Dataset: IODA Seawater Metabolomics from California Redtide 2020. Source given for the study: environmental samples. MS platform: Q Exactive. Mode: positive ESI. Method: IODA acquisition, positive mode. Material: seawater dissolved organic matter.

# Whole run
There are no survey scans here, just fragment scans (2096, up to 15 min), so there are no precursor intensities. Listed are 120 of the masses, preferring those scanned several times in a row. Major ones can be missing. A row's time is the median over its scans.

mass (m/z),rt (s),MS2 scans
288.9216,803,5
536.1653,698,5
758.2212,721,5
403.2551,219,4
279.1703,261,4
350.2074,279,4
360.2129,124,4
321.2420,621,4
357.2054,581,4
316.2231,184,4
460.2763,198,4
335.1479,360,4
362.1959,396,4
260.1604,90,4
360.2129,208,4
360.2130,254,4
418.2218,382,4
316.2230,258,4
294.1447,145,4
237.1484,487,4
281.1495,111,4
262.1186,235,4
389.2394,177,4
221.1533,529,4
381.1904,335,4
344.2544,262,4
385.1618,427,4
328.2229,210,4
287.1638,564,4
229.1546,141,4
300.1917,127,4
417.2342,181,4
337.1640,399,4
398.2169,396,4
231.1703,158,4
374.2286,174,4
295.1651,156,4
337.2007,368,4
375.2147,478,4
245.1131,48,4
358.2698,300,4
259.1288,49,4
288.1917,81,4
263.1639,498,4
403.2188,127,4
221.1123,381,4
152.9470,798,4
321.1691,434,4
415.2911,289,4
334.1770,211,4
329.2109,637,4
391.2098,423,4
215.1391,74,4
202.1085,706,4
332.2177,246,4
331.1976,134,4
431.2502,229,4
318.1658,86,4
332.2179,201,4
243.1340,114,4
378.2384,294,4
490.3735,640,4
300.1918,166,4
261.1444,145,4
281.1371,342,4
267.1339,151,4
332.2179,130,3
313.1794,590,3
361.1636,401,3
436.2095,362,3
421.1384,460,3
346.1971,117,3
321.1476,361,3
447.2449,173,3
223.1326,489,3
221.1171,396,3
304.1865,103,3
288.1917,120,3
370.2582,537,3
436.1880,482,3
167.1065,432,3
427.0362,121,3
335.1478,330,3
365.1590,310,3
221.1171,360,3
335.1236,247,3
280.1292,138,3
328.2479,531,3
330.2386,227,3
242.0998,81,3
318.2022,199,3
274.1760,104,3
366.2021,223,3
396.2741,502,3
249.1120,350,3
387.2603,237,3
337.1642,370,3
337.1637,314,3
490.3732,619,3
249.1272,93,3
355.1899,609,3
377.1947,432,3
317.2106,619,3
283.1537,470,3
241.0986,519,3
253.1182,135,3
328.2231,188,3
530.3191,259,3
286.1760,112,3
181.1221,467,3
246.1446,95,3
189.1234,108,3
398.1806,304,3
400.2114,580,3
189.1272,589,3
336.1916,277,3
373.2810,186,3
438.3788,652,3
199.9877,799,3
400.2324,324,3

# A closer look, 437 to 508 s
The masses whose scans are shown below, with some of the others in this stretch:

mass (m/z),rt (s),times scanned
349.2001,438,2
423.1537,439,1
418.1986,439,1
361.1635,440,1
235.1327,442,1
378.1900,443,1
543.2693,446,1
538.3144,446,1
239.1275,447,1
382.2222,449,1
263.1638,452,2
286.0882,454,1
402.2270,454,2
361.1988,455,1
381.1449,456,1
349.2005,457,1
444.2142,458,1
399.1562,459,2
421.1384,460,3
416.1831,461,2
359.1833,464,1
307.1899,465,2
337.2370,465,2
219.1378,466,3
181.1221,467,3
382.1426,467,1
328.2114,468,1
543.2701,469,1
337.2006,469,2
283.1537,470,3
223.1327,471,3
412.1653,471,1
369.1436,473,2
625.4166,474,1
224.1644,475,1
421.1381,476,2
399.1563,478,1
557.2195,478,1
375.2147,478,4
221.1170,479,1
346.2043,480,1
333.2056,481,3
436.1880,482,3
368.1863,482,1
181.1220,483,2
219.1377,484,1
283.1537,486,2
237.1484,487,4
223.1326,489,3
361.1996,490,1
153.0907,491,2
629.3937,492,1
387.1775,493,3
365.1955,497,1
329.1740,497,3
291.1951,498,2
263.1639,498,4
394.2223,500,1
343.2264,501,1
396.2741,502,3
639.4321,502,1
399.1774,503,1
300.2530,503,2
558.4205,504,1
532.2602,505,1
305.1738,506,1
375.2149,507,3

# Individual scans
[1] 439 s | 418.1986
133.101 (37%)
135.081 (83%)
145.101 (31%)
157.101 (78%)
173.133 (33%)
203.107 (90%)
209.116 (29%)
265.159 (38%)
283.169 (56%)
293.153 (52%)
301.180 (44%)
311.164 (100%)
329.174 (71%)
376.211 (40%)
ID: Composition C20H33ClNO6+; not identified further. Another ion of the same compound would help confirm this.
Annotated peaks:
  133.101 = C10H13+
  135.081 = C9H11O+
  145.101 = C11H13+
  157.101 = C12H13+
  173.133 = C13H17+
  203.107 = C13H15O2+
  209.116 = C12H17O3+
  265.159 = C19H21O+
  283.169 = C19H23O2+
  293.153 = C17H24ClNO+•
  301.180 = C19H25O3+
  311.164 = C17H26ClNO2+•
  329.174 = C14H30ClO6+ (loss of C6H3N)

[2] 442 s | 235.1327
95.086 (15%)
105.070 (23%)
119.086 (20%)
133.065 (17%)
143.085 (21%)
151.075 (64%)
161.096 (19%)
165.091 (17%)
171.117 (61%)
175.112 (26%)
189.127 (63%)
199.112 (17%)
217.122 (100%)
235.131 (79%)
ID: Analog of parthenolide (C=C1C(=O)OC2C1CCC(C)=CCCC1(C)OC21); mass difference -14.0157, -CH2. So [M+H]+ of C14H18O3. Reads as one CH2 fewer (demethylated form or lower homolog). The link is tentative.
Annotated peaks:
  95.086 = C7H11+
  105.070 = C8H9+
  119.086 = C9H11+
  133.065 = C9H9O+
  143.085 = C11H11+ (loss of C3H8O3)
  151.075 = C9H11O2+ (loss of C5H8O)
  161.096 = C11H13O+ (loss of C3H6O2)
  171.117 = C13H15+ (loss of CH2O2 + H2O)
  175.112 = C12H15O+ (loss of C2H4O2)
  189.127 = C13H17O+ (loss of CH2O2)
  199.112 = C14H15O+ (loss of 2 H2O)
  217.122 = C14H17O2+ (loss of H2O)
  235.131 = C14H19O3+ precursor

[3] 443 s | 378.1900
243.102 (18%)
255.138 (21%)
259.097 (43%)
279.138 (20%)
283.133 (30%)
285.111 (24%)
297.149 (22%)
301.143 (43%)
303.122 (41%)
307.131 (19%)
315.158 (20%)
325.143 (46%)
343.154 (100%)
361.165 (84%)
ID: Likely formula C20H24O6 ([M+NH4]+, ion C20H28NO6+).
Annotated peaks:
  243.102 = C15H15O3+
  255.138 = C17H19O2+
  259.097 = C15H15O4+
  279.138 = C19H19O2+
  283.133 = C18H19O3+
  285.111 = C17H17O4+
  297.149 = C19H21O3+
  301.143 = C18H21O4+ (loss of C2H7NO2)
  303.122 = C17H19O5+ (loss of C3H9NO)
  315.158 = C19H23O4+ (loss of CH5NO2)
  325.143 = C20H21O4+ (loss of 2 H2O + NH3)
  343.154 = C20H23O5+ (loss of H2O + NH3)
  361.165 = C20H25O6+ (loss of NH3)

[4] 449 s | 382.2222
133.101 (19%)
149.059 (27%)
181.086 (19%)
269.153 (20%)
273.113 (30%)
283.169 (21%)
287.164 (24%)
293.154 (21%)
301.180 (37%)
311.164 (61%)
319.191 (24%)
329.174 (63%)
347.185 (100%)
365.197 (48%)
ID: Likely formula C20H28O6 ([M+NH4]+, ion C20H32NO6+).
Annotated peaks:
  133.101 = C10H13+
  149.059 = C9H9O2+
  181.086 = C10H13O3+
  269.153 = C18H21O2+
  283.169 = C19H23O2+
  287.164 = C18H23O3+
  293.154 = C20H21O2+
  301.180 = C19H25O3+
  311.164 = C20H23O3+
  319.191 = C19H27O4+ (loss of CH5NO2)
  329.174 = C20H25O4+ (loss of 2 H2O + NH3)
  347.185 = C20H27O5+ (loss of H2O + NH3)
  365.197 = C20H29O6+ (loss of NH3)

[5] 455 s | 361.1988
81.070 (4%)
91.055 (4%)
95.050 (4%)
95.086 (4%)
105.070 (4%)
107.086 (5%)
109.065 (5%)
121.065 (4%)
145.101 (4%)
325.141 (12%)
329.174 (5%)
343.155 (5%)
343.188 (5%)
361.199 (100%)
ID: Losses from the precursor: H2O to 343.188, CH4O to 329.174. Low-mass fragments fit 145.101 C11H13+, 121.065 C8H9O+, 109.065 C7H9O+, 107.086 C8H11+, 105.070 C8H9+, 95.086 C7H11+, 95.050 C6H7O+, 91.055 C7H7+, 81.070 C6H9+.

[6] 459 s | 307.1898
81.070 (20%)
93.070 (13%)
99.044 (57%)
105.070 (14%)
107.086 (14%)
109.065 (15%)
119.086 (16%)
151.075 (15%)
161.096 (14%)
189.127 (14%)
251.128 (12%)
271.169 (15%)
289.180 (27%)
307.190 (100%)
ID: Composition C18H27O4+; not identified further.
Annotated peaks:
  81.070 = C6H9+
  93.070 = C7H9+
  99.044 = C5H7O2+
  105.070 = C8H9+
  107.086 = C8H11+
  109.065 = C7H9O+
  119.086 = C9H11+
  151.075 = C9H11O2+
  161.096 = C11H13O+
  189.127 = C13H17O+
  251.128 = C14H19O4+ (loss of C4H8)
  271.169 = C18H23O2+ (loss of 2 H2O)
  289.180 = C18H25O3+ (loss of H2O)
  307.190 = C18H27O4+ precursor

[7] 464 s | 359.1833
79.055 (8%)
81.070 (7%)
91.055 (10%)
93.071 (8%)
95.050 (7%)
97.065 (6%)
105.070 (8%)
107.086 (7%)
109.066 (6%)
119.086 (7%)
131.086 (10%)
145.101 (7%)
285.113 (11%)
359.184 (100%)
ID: Tentative composition C19H28NaO5+. Another ion of the same compound would help confirm this.
Annotated peaks:
  79.055 = C6H7+
  81.070 = C6H9+
  91.055 = C7H7+
  93.071 = C7H9+
  95.050 = C6H7O+
  97.065 = C6H9O+
  105.070 = C8H9+
  107.086 = C8H11+
  109.066 = C7H9O+
  119.086 = C9H11+
  131.086 = C10H11+
  145.101 = C11H13+
  359.184 = C19H28NaO5+ precursor

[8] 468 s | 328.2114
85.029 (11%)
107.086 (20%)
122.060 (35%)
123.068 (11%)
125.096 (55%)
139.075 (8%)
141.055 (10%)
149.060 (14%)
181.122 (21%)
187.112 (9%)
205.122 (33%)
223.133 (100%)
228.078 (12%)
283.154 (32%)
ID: Composition C17H30NO5+; not identified further.
Annotated peaks:
  85.029 = C4H5O2+
  107.086 = C8H11+
  125.096 = C8H13O+
  139.075 = C8H11O2+
  141.055 = C7H9O3+
  149.060 = C9H9O2+
  181.122 = C11H17O2+
  223.133 = C13H19O3+
  283.154 = C15H23O5+ (loss of C2H7N)

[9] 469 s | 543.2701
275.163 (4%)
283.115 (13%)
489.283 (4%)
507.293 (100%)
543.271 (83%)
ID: Tentative composition C26H45ClNaO8+.
Annotated peaks:
  275.163 = C15H24NaO3+
  283.115 = C12H20NaO6+
  507.293 = C26H44NaO8+ (loss of HCl)
  543.271 = C26H45ClNaO8+ precursor

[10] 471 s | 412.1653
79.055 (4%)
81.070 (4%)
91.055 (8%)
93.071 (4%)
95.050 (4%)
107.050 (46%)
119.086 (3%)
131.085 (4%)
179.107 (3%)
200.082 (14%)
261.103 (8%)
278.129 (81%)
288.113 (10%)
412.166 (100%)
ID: C25H21N3O3, [M+H]+: Coelenteramide or an isomer (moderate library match). O=C(Cc1ccc(O)cc1)Nc1ncc(-c2ccc(O)cc2)nc1Cc1ccccc1.
Annotated peaks:
  91.055 = C7H7+
  107.050 = C7H7O+
  200.082 = C11H10N3O+
  261.103 = C17H13N2O+
  278.129 = C17H16N3O+
  288.113 = C18H14N3O+
  412.166 = C25H22N3O3+ precursor

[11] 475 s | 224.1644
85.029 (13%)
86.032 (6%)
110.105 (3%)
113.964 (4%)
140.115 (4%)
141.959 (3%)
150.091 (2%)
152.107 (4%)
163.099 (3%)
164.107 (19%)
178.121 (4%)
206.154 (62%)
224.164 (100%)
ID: Composition C13H22NO2+; not identified further.
Annotated peaks:
  85.029 = C4H5O2+
  150.091 = C9H12NO+ (loss of C4H10O)
  152.107 = C9H14NO+ (loss of C4H8O)
  164.107 = C10H14NO+ (loss of C3H8O)
  206.154 = C13H20NO+ (loss of H2O)
  224.164 = C13H22NO2+ precursor

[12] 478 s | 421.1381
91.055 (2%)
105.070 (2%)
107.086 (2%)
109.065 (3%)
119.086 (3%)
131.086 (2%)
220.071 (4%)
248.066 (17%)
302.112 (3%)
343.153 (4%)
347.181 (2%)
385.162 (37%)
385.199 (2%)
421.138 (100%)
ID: Likely formula C20H27ClO6 ([M+Na]+, ion C20H27ClNaO6+).
Annotated peaks:
  91.055 = C7H7+
  105.070 = C8H9+
  107.086 = C8H11+
  109.065 = C7H9O+
  119.086 = C9H11+
  131.086 = C10H11+
  220.071 = C10H13NaO4+•
  248.066 = C11H13NaO5+•
  343.153 = C18H24NaO5+ (loss of C2H3ClO)
  385.162 = C20H26NaO6+ (loss of HCl)
  421.138 = C20H27ClNaO6+ precursor
Possible structures for C20H27ClO6 [M+Na]+ (probability):
  CC(C)C1(O)C(Cl)C2OC23C2(C)CCC4=C(COC4=O)C2CCC3(O)C1O, p=0.10
  CC(C)C1C(Cl)C2OC23C2(C)CC(O)C4C(=O)OCC4C2CC2OC23C1O, p=0.07
  C=C1CCC(O)C2(C)C=CC(=O)C(C)C2C(O)C2(O)C(C)C(=O)OC2C1Cl, p=0.05
  none of these, p=0.78

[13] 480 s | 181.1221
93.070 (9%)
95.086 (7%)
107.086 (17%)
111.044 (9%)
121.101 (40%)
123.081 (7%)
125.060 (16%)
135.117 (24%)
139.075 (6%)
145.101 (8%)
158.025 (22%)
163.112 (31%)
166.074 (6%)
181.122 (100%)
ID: Level 3: C11H16O2 | [M+H]+ | Dihydroactinidiolide or isomer | CC1(C)CCCC2(C)OC(=O)C=C12.
Annotated peaks:
  93.070 = C7H9+ (loss of C4H8O2)
  95.086 = C7H11+ (loss of C4H6O2)
  107.086 = C8H11+ (loss of C3H6O2)
  111.044 = C6H7O2+ (loss of C5H10)
  121.101 = C9H13+ (loss of C2H4O2)
  123.081 = C8H11O+ (loss of C3H6O)
  125.060 = C7H9O2+ (loss of C4H8)
  135.117 = C10H15+ (loss of CH2O2)
  139.075 = C8H11O2+ (loss of C3H6)
  145.101 = C11H13+ (loss of 2 H2O)
  163.112 = C11H15O+ (loss of H2O)
  181.122 = C11H17O2+ precursor

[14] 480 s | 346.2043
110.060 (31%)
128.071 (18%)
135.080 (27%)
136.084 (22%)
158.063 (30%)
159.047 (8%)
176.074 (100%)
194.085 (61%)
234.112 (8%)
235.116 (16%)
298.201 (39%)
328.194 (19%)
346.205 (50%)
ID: Tentative composition C17H32NO4S+.
Annotated peaks:
  110.060 = C6H8NO+
  128.071 = C6H10NO2+
  135.080 = C9H11O+
  158.063 = C7H12NOS+
  159.047 = C7H11O2S+
  176.074 = C7H14NO2S+
  194.085 = C7H16NO3S+
  235.116 = C14H19OS+
  298.201 = C16H28NO4+ (loss of CH4S)
  328.194 = C17H30NO3S+ (loss of H2O)
  346.205 = C17H32NO4S+ precursor

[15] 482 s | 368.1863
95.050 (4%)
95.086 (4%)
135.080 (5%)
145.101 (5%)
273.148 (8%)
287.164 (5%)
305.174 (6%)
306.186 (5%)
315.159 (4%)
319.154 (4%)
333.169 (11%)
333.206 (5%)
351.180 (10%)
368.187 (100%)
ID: Tentative composition C17H31NNaO4S+. Another ion of the same compound would help confirm this.
Annotated peaks:
  95.050 = C6H7O+
  95.086 = C7H11+
  135.080 = C9H11O+
  145.101 = C11H13+
  306.186 = C16H29NNaOS+ (loss of CH2O3)
  368.187 = C17H31NNaO4S+ precursor

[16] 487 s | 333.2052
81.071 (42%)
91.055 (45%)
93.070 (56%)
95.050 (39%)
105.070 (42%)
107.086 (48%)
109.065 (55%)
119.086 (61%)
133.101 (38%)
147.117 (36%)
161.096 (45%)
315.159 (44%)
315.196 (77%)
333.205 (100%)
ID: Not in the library, but it fragments like 4-Androsten-11beta-ol-3,17-dione (CC12CC(O)C3C(CCC4=CC(=O)CCC43C)C1CCC2=O) offset by +30.0106 = +CH2O. That gives C20H28O4 ([M+H]+). The formula is firmer than the structure.
Annotated peaks:
  81.071 = C6H9+
  91.055 = C7H7+
  93.070 = C7H9+
  95.050 = C6H7O+
  105.070 = C8H9+
  107.086 = C8H11+
  109.065 = C7H9O+
  119.086 = C9H11+
  133.101 = C10H13+
  147.117 = C11H15+
  161.096 = C11H13O+
  333.205 = C20H29O4+ precursor

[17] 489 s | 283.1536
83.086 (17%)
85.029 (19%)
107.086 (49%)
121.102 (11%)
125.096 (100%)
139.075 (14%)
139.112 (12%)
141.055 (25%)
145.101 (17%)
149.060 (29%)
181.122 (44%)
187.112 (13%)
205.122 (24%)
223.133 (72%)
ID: Likely formula C15H22O5 ([M+H]+, ion C15H23O5+).
Annotated peaks:
  83.086 = C6H11+
  85.029 = C4H5O2+
  107.086 = C8H11+
  121.102 = C9H13+
  125.096 = C8H13O+
  139.075 = C8H11O2+
  139.112 = C9H15O+
  141.055 = C7H9O3+
  145.101 = C11H13+
  149.060 = C9H9O2+
  181.122 = C11H17O2+
  187.112 = C13H15O+
  205.122 = C13H17O2+ (loss of C2H6O3)
  223.133 = C13H19O3+ (loss of C2H4O2)

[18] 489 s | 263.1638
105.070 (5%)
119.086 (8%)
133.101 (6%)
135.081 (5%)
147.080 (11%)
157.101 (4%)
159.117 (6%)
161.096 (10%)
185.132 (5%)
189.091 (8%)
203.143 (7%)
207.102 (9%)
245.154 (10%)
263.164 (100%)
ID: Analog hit: Terrecyclic Acid | C=C1C(=O)CC2C3CCC(C(=O)O)C12CC3(C)C | [M+H]+ | delta +14.0157 | +CH2. Formula C16H22O3, [M+H]+. The formula is firmer than the structure.
Annotated peaks:
  105.070 = C8H9+
  119.086 = C9H11+
  133.101 = C10H13+
  147.080 = C10H11O+
  157.101 = C12H13+
  159.117 = C12H15+
  161.096 = C11H13O+
  185.132 = C14H17+ (loss of C2H6O3)
  189.091 = C12H13O2+ (loss of C4H10O)
  203.143 = C14H19O+ (loss of C2H4O2)
  207.102 = C12H15O3+ (loss of C4H8)
  245.154 = C16H21O2+ (loss of H2O)
  263.164 = C16H23O3+ precursor

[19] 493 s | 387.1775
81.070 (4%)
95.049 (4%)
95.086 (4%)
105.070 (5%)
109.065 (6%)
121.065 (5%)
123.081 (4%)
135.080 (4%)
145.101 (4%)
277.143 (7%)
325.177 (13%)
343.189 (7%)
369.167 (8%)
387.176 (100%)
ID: Likely formula C20H28O6 ([M+Na]+, ion C20H28NaO6+).
Annotated peaks:
  81.070 = C6H9+
  95.049 = C6H7O+
  95.086 = C7H11+
  105.070 = C8H9+
  109.065 = C7H9O+
  121.065 = C8H9O+
  123.081 = C8H11O+
  135.080 = C9H11O+
  145.101 = C11H13+
  277.143 = C16H21O4+
  325.177 = C19H26NaO3+ (loss of CH2O3)
  343.189 = C19H28NaO4+ (loss of CO2)
  369.167 = C20H26NaO5+ (loss of H2O)
  387.176 = C20H28NaO6+ precursor

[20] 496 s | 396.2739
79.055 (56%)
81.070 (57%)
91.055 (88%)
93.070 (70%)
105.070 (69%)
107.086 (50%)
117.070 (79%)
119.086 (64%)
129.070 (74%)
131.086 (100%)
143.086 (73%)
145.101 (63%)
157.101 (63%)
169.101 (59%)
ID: Composition C22H38NO5+; not identified further.
Annotated peaks:
  79.055 = C6H7+
  81.070 = C6H9+
  91.055 = C7H7+
  93.070 = C7H9+
  105.070 = C8H9+
  107.086 = C8H11+
  117.070 = C9H9+
  119.086 = C9H11+
  129.070 = C10H9+
  131.086 = C10H11+
  143.086 = C11H11+
  145.101 = C11H13+
  157.101 = C12H13+
  169.101 = C13H13+

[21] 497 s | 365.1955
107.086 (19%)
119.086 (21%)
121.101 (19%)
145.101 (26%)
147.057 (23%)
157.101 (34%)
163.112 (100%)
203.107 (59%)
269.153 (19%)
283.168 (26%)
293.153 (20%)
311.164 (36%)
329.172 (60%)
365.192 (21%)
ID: Comes out with scan 19, and together they fit one molecule, C20H28O6, as [M+Na]+ there and [M+H]+ here. The ion is then C20H29O6+.
Annotated peaks:
  107.086 = C8H11+
  119.086 = C9H11+
  121.101 = C9H13+
  145.101 = C11H13+
  157.101 = C12H13+
  163.112 = C11H15O+
  203.107 = C13H15O2+
  269.153 = C18H21O2+
  283.168 = C19H23O2+
  311.164 = C20H23O3+ (loss of 3 H2O)
  365.192 = C20H29O6+ precursor

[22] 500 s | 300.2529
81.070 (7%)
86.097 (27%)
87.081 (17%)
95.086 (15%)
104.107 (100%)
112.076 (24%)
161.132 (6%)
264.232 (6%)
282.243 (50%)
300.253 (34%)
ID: Likely formula C17H33NO3 ([M+H]+, ion C17H34NO3+).
Annotated peaks:
  81.070 = C6H9+
  86.097 = C5H12N+
  87.081 = C5H11O+
  95.086 = C7H11+
  104.107 = C5H14NO+
  112.076 = C6H10NO+
  161.132 = C12H17+
  264.232 = C17H30NO+ (loss of 2 H2O)
  282.243 = C17H32NO2+ (loss of H2O)
  300.253 = C17H34NO3+ precursor

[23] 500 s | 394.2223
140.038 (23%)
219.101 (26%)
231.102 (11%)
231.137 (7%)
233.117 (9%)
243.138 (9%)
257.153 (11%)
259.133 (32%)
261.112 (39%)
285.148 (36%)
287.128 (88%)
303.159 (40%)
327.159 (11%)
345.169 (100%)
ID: Likely formula C21H28O6 ([M+NH4]+, ion C21H32NO6+).
Annotated peaks:
  219.101 = C13H15O3+
  231.102 = C14H15O3+
  231.137 = C15H19O2+
  233.117 = C14H17O3+
  243.138 = C16H19O2+
  257.153 = C17H21O2+
  259.133 = C16H19O3+
  261.112 = C15H17O4+
  285.148 = C18H21O3+
  303.159 = C18H23O4+ (loss of C3H9NO2)
  327.159 = C20H23O4+
  345.169 = C20H25O5+

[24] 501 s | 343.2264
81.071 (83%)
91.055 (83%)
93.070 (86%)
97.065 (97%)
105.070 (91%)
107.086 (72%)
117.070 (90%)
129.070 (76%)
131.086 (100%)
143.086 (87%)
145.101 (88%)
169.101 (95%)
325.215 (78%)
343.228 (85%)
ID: Composition C22H31O3+; not identified further.
Annotated peaks:
  81.071 = C6H9+
  91.055 = C7H7+
  93.070 = C7H9+
  97.065 = C6H9O+
  105.070 = C8H9+
  107.086 = C8H11+
  117.070 = C9H9+
  129.070 = C10H9+
  131.086 = C10H11+
  143.086 = C11H11+
  145.101 = C11H13+
  169.101 = C13H13+
  325.215 = C22H29O2+ (loss of H2O)
  343.228 = C22H31O3+ precursor

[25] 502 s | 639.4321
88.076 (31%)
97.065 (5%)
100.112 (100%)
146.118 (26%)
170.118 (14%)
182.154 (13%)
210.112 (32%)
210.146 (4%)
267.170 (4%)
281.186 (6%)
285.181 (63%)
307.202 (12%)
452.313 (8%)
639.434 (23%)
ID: Likely formula C33H58N4O8 ([M+H]+, ion C33H59N4O8+).
Annotated peaks:
  88.076 = C4H10NO+
  97.065 = C6H9O+
  100.112 = C6H14N+
  146.118 = C7H16NO2+
  170.118 = C9H16NO2+
  182.154 = C11H20NO+
  210.112 = C11H16NO3+
  267.170 = C14H23N2O3+
  281.186 = C15H25N2O3+
  285.181 = C14H25N2O4+
  307.202 = C17H27N2O3+
  452.313 = C24H42N3O5+
  639.434 = C33H59N4O8+ precursor

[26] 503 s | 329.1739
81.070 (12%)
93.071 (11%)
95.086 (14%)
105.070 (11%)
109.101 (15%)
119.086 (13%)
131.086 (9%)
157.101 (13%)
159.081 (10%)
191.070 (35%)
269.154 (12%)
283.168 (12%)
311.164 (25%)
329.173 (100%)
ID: Composition C20H25O4+; not identified further.
Annotated peaks:
  81.070 = C6H9+
  93.071 = C7H9+
  95.086 = C7H11+
  105.070 = C8H9+
  109.101 = C8H13+
  119.086 = C9H11+
  131.086 = C10H11+
  157.101 = C12H13+
  159.081 = C11H11O+
  191.070 = C11H11O3+
  269.154 = C18H21O2+ (loss of C2H4O2)
  311.164 = C20H23O3+ (loss of H2O)
  329.173 = C20H25O4+ precursor

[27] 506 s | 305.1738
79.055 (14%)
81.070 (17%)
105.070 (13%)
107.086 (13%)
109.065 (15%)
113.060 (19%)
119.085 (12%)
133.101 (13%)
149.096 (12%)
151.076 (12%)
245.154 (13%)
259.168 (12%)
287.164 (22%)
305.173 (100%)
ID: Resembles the [M+H]+ spectrum of parthenolide (C=C1C(=O)OC2C1CCC(C)=CCCC1(C)OC21, m/z 249.1485); the precursor differs by +C3H4O. So [M+H]+ of C18H24O4. The scaffold is a hypothesis.
Annotated peaks:
  79.055 = C6H7+
  81.070 = C6H9+
  105.070 = C8H9+
  107.086 = C8H11+
  109.065 = C7H9O+
  119.085 = C9H11+
  133.101 = C10H13+
  149.096 = C10H13O+
  151.076 = C9H11O2+
  245.154 = C16H21O2+ (loss of C2H4O2)
  259.168 = C17H23O2+ (loss of CH2O2)
  287.164 = C18H23O3+ (loss of H2O)
  305.173 = C18H25O4+ precursor

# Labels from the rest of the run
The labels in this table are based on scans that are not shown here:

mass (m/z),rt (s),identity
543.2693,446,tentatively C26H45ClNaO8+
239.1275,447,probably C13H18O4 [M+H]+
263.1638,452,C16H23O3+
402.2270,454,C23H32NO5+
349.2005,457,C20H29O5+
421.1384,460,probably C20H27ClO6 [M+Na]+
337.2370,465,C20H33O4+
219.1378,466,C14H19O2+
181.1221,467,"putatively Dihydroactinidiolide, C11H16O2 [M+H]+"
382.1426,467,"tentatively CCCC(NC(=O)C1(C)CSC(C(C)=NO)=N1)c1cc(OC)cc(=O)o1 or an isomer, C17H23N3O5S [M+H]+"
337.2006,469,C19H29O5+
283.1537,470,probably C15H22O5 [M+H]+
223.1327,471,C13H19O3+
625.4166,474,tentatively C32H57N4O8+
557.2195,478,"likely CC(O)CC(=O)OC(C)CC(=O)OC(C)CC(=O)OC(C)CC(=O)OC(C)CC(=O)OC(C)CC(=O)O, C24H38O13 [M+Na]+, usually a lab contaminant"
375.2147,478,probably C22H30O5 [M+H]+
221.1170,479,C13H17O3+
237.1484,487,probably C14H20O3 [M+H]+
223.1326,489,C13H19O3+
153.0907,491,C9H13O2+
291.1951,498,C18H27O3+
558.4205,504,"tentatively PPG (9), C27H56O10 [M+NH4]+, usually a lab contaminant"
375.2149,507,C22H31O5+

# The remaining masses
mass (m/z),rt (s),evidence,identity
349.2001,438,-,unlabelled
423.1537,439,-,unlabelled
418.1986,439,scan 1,probably C20H33ClNO6+
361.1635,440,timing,probably [M+H]+ of the molecule that gives 378.1900 (C20H24O6)
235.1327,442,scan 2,probably C14H18O3 [M+H]+
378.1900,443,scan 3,probably C20H24O6 [M+NH4]+
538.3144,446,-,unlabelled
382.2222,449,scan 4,probably C20H28O6 [M+NH4]+
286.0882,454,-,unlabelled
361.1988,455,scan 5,unlabelled
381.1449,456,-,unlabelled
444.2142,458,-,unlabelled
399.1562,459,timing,probably [M+H]+ of the molecule that gives 421.1384 (C20H27ClO6)
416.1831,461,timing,probably [M+NH4]+ of the molecule that gives 421.1384 (C20H27ClO6)
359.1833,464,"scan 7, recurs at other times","tentatively C19H28NaO5+ (perhaps background, or a peak's tail)"
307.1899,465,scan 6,C18H27O4+
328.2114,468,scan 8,C17H30NO5+
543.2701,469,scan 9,tentatively C26H45ClNaO8+
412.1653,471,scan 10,"tentatively Coelenteramide or an isomer, C25H21N3O3 [M+H]+"
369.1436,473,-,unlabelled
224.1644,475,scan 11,C13H22NO2+
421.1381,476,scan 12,probably C20H27ClO6 [M+Na]+
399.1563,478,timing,probably [M+H]+ of the molecule that gives 421.1381 (C20H27ClO6)
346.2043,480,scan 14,tentatively C17H32NO4S+
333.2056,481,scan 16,probably C20H28O4 [M+H]+
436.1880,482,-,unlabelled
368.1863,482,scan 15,tentatively C17H31NNaO4S+
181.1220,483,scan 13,"tentatively Dihydroactinidiolide or an isomer, C11H16O2 [M+H]+"
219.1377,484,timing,probably [M+H-H2O]+ of the molecule that gives 237.1484 (C14H20O3)
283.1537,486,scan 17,probably C15H22O5 [M+H]+
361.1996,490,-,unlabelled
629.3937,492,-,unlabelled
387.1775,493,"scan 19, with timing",probably [M+Na]+ of the molecule that gives 365.1955 (C20H28O6)
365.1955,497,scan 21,probably C20H28O6 [M+H]+
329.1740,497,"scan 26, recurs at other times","C20H25O4+ (perhaps background, or a peak's tail)"
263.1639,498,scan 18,probably C16H22O3 [M+H]+
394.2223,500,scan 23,probably C21H28O6 [M+NH4]+
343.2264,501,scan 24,C22H31O3+
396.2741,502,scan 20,C22H38NO5+
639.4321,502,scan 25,probably C33H58N4O8 [M+H]+
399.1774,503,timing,probably [M+Na]+ of the molecule that gives 394.2223 (C21H28O6)
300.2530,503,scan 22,probably C17H33NO3 [M+H]+
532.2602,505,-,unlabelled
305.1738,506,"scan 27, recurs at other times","probably C18H24O4 [M+H]+ (perhaps background, or a peak's tail)"

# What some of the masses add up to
- At 443 s, 2 masses probably come from one molecule, C20H24O6: 378.1900 [M+NH4]+ and 361.1635 [M+H]+.
- At 460 s, 3 masses probably come from one molecule, C20H27ClO6: 421.1384 [M+Na]+, 399.1562 [M+H]+ and 416.1831 [M+NH4]+.
- At 476 s, 2 masses probably come from one molecule, C20H27ClO6: 421.1381 [M+Na]+ and 399.1563 [M+H]+.
- At 487 s, 2 masses probably come from one molecule, C14H20O3: 237.1484 [M+H]+ and 219.1377 [M+H-H2O]+.
- At 497 s, 2 masses probably come from one molecule, C20H28O6: 365.1955 [M+H]+ and 387.1775 [M+Na]+.
- At 500 s, 2 masses probably come from one molecule, C21H28O6: 394.2223 [M+NH4]+ and 399.1774 [M+Na]+.